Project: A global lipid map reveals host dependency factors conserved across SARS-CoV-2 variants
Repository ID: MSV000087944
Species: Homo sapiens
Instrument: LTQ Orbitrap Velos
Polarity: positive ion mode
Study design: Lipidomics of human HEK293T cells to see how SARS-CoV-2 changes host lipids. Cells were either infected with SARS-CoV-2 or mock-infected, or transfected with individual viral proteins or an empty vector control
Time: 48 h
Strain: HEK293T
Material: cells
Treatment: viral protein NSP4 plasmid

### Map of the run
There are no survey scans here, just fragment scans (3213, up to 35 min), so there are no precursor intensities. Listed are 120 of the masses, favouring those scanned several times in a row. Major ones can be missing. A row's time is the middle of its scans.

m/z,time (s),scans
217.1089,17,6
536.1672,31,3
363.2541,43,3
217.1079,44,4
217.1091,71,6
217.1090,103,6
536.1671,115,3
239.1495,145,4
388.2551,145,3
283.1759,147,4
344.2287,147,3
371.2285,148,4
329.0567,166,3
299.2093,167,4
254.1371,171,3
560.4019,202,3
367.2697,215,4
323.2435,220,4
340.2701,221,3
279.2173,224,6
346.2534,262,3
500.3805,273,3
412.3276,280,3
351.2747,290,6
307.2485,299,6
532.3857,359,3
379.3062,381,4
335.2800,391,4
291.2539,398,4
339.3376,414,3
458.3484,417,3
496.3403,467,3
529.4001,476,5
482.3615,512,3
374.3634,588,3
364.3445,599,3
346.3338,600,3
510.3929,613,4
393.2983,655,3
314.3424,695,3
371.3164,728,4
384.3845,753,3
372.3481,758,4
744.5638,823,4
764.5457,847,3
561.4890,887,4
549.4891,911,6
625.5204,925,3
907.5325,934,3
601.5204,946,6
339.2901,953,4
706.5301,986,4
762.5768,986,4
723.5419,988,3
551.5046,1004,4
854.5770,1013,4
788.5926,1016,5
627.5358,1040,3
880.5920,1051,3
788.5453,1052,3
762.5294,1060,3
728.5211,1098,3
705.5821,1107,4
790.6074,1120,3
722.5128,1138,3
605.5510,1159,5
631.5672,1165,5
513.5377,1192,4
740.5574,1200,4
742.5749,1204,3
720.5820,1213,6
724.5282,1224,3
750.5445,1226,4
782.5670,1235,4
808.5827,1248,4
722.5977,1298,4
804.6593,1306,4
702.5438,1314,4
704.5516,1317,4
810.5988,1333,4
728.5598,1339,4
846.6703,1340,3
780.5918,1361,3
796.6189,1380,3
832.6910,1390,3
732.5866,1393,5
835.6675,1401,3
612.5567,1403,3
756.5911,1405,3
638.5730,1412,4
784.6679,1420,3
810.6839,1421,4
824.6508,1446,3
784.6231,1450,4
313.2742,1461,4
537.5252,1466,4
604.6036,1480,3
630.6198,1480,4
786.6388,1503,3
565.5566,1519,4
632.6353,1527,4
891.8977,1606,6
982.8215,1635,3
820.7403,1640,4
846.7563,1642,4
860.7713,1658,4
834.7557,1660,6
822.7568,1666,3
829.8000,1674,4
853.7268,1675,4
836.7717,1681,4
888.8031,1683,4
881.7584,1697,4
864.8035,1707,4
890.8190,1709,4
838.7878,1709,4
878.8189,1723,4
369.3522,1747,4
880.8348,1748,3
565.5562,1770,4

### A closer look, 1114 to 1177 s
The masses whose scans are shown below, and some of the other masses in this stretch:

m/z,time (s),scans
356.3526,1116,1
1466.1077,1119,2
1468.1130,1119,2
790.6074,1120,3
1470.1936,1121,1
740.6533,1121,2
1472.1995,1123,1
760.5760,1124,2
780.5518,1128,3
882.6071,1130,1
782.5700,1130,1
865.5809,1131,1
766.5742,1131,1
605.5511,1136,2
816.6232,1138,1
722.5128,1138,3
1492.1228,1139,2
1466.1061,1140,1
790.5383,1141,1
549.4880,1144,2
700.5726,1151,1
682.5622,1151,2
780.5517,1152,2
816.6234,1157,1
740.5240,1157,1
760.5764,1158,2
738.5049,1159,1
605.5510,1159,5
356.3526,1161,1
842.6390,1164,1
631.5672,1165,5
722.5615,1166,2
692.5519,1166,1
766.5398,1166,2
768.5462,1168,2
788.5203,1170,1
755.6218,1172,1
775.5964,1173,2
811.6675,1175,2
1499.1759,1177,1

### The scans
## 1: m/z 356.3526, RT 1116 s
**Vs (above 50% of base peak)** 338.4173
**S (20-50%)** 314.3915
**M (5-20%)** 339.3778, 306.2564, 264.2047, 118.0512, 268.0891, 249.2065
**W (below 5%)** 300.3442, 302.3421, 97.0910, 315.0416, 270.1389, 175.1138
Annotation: Ion formula probably C22H46NO2+. Much of the strong signal is not assigned to this ion.

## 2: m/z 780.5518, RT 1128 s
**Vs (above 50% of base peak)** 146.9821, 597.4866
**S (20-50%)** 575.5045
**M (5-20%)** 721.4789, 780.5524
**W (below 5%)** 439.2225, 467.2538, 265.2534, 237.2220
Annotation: Likely formula C42H80NO8P ([M+Na]+, ion C42H80NNaO8P+). Confidence 0.83. Likely class: Glycerophospholipids.
Peaks: 146.9821 C2H5NaO4P+; 439.2225 C21H37NaO6P+; 721.4789 C39H71NaO8P+; 780.5524 precursor

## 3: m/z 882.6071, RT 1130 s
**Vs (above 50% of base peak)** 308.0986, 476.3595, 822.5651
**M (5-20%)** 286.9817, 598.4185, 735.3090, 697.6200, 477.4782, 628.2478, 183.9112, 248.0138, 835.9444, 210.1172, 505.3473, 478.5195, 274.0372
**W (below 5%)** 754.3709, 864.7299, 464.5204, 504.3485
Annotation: Ion formula probably C45H89NO13P+. Another ion of the same compound would help confirm this. Confidence 0.71.
Peaks: 308.0986 C11H18NO9+; 464.5204 C32H66N+; 476.3595 C25H50NO7+

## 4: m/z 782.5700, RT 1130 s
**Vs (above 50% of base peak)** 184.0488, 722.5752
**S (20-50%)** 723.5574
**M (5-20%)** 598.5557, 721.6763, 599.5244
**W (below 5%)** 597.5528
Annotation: Ion formula probably C44H81NO8P+.

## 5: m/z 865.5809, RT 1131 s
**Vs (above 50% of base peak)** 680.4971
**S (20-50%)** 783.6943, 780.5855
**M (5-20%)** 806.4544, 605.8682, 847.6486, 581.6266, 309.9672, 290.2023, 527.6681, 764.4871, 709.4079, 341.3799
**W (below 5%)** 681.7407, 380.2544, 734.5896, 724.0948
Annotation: Ion formula probably C45H86O13P+. Another ion of the same compound would help confirm this.

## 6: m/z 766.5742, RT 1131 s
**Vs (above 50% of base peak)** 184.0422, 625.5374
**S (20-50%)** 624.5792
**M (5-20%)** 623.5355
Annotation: Ion formula probably C44H81NO7P+. Confidence 0.51.

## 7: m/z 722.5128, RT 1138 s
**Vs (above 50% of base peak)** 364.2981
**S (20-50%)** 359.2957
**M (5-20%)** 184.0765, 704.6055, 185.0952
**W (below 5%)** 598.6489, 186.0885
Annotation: A weak lead: PE 36:4, C41H74NO8P, [M+H-H2O]+. Confidence 0.70.
Peaks: 184.0765 C12H10NO+; 359.2957 C24H39O2+; 364.2981 C19H43NO3P+

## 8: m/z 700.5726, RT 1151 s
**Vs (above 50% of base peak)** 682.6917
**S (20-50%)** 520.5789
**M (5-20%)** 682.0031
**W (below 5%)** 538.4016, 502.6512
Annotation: Ion formula probably C40H78NO8+. Much of the strong signal is not assigned to this ion.

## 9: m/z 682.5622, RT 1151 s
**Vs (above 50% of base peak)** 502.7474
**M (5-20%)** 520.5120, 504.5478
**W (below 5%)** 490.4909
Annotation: Reads as inorganic or metal-containing ion. A better scan would help confirm this. Confidence 0.78.

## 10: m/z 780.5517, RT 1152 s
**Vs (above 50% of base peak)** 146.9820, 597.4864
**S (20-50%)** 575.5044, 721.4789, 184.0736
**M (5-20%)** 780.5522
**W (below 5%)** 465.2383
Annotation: Likely formula C42H80NO8P ([M+Na]+, ion C42H80NNaO8P+). Confidence 0.83. Likely class: Glycerophospholipids.
Peaks: 146.9820 C2H5NaO4P+; 721.4789 C39H71NaO8P+; 780.5522 precursor

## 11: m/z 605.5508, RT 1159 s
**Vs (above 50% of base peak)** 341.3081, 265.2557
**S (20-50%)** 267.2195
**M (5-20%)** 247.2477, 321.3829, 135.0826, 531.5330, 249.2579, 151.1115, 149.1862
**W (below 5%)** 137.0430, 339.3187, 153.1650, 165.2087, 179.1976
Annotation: Ion formula probably C39H73O4+. Much of the strong signal is not assigned to this ion.

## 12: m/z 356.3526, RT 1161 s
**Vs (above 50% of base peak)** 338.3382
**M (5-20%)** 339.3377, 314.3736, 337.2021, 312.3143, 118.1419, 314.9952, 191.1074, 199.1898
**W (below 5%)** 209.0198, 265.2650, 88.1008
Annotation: Ion formula probably C22H46NO2+.

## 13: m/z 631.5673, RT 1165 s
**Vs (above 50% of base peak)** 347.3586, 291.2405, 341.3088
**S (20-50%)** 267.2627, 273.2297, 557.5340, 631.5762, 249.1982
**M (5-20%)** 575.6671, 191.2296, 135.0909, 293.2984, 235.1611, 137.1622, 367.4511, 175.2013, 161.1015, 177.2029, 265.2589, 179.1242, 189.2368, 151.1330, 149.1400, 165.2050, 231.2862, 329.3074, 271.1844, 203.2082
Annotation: Ion formula probably C41H75O4+. A better scan would help confirm this. Much of the strong signal is not assigned to this ion.

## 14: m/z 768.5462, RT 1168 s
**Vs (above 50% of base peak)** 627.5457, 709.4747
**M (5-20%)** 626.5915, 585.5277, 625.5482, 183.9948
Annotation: Ion formula C43H77NO8P+; adduct and structure open. What was isolated is the M+2 isotope of that ion.

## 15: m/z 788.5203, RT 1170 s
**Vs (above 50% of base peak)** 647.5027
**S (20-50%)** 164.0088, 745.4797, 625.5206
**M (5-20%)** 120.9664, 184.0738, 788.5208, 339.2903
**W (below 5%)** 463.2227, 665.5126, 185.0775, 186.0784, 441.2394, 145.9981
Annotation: Ion formula probably C43H76NNaO8P+. Confidence 0.84. Likely class: Glycerophospholipids.
Peaks: 164.0088 C2H8NNaO4P+; 339.2903 C21H39O3+; 463.2227 C23H37NaO6P+; 625.5206 C41H69O4+; 745.4797 C41H71NaO8P+; 788.5208 precursor

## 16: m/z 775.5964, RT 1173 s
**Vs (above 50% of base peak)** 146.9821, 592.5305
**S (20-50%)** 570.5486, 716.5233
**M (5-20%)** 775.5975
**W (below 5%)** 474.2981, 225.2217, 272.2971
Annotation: Ion formula probably C42H84N2O8P+. A better scan would help confirm this. Confidence 0.81.
Peaks: 474.2981 C24H45NO6P+; 570.5486 C35H72NO4+; 592.5305 C37H70NO4+; 716.5233 C39H75NO8P+; 775.5975 precursor

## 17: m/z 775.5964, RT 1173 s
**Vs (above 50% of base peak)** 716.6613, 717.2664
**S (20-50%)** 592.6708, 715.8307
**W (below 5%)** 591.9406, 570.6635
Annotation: Ion formula probably C42H84N2O8P+. A better scan would help confirm this. Much of the strong signal is not assigned to this ion.

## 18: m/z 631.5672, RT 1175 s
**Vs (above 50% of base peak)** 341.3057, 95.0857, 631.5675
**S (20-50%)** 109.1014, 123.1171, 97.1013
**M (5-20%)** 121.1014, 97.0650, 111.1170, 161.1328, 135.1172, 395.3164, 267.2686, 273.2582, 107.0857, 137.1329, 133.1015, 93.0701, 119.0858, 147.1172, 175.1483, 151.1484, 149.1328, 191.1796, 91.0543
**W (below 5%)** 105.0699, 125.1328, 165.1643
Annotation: Likely formula C41H76O5 ([M+H-H2O]+, ion C41H75O4+). Confidence 0.91. Likely class: Glycerolipids.
Peaks: 91.0543 C7H7+; 93.0701 C7H9+; 95.0857 C7H11+; 97.0650 C6H9O+; 97.1013 C7H13+; 105.0699 C8H9+; 107.0857 C8H11+; 109.1014 C8H13+; 111.1170 C8H15+; 119.0858 C9H11+; 121.1014 C9H13+; 123.1171 C9H15+; 125.1328 C9H17+; 133.1015 C10H13+; 135.1172 C10H15+; 137.1329 C10H17+; 147.1172 C11H15+; 149.1328 C11H17+; 151.1484 C11H19+; 161.1328 C12H17+; 165.1643 C12H21+; 175.1483 C13H19+; 191.1796 C14H23+; 267.2686 C18H35O+; 273.2582 C20H33+; 341.3057 C21H41O3+; 395.3164 C24H43O4+; 631.5675 precursor

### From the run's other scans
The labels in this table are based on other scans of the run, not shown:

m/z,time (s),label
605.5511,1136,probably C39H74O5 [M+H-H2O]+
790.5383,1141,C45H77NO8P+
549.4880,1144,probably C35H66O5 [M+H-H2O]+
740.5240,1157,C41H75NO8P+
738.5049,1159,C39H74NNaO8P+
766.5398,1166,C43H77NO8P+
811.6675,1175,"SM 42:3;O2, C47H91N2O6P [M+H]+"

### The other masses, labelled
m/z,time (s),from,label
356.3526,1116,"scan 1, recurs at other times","tentatively C22H46NO2+ (the spectrum may be mixed) (perhaps background, or a peak's tail)"
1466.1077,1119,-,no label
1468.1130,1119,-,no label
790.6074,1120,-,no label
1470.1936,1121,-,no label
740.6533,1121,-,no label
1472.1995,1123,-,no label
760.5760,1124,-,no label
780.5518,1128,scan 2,probably C42H80NO8P [M+Na]+
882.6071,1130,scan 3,tentatively C45H89NO13P+
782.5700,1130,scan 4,tentatively C44H81NO8P+
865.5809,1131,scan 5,tentatively C45H86O13P+
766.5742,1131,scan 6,tentatively C44H81NO7P+
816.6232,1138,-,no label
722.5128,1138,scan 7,"tentatively PE 36:4, C41H74NO8P [M+H-H2O]+"
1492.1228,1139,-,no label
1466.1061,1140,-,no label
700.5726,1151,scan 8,tentatively C40H78NO8+ (the spectrum may be mixed)
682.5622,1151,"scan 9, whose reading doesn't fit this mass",no label
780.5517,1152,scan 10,probably C42H80NO8P [M+Na]+
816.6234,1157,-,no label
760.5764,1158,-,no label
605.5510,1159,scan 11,tentatively C39H73O4+ (the spectrum may be mixed)
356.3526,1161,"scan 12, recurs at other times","tentatively C22H46NO2+ (perhaps background, or a peak's tail)"
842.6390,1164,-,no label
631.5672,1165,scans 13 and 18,probably C41H76O5 [M+H-H2O]+
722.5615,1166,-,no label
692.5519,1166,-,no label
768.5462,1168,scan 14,perhaps an isotope peak of C43H77NO8P+
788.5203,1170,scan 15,tentatively C43H76NNaO8P+
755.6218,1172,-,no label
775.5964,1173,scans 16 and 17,tentatively C42H84N2O8P+
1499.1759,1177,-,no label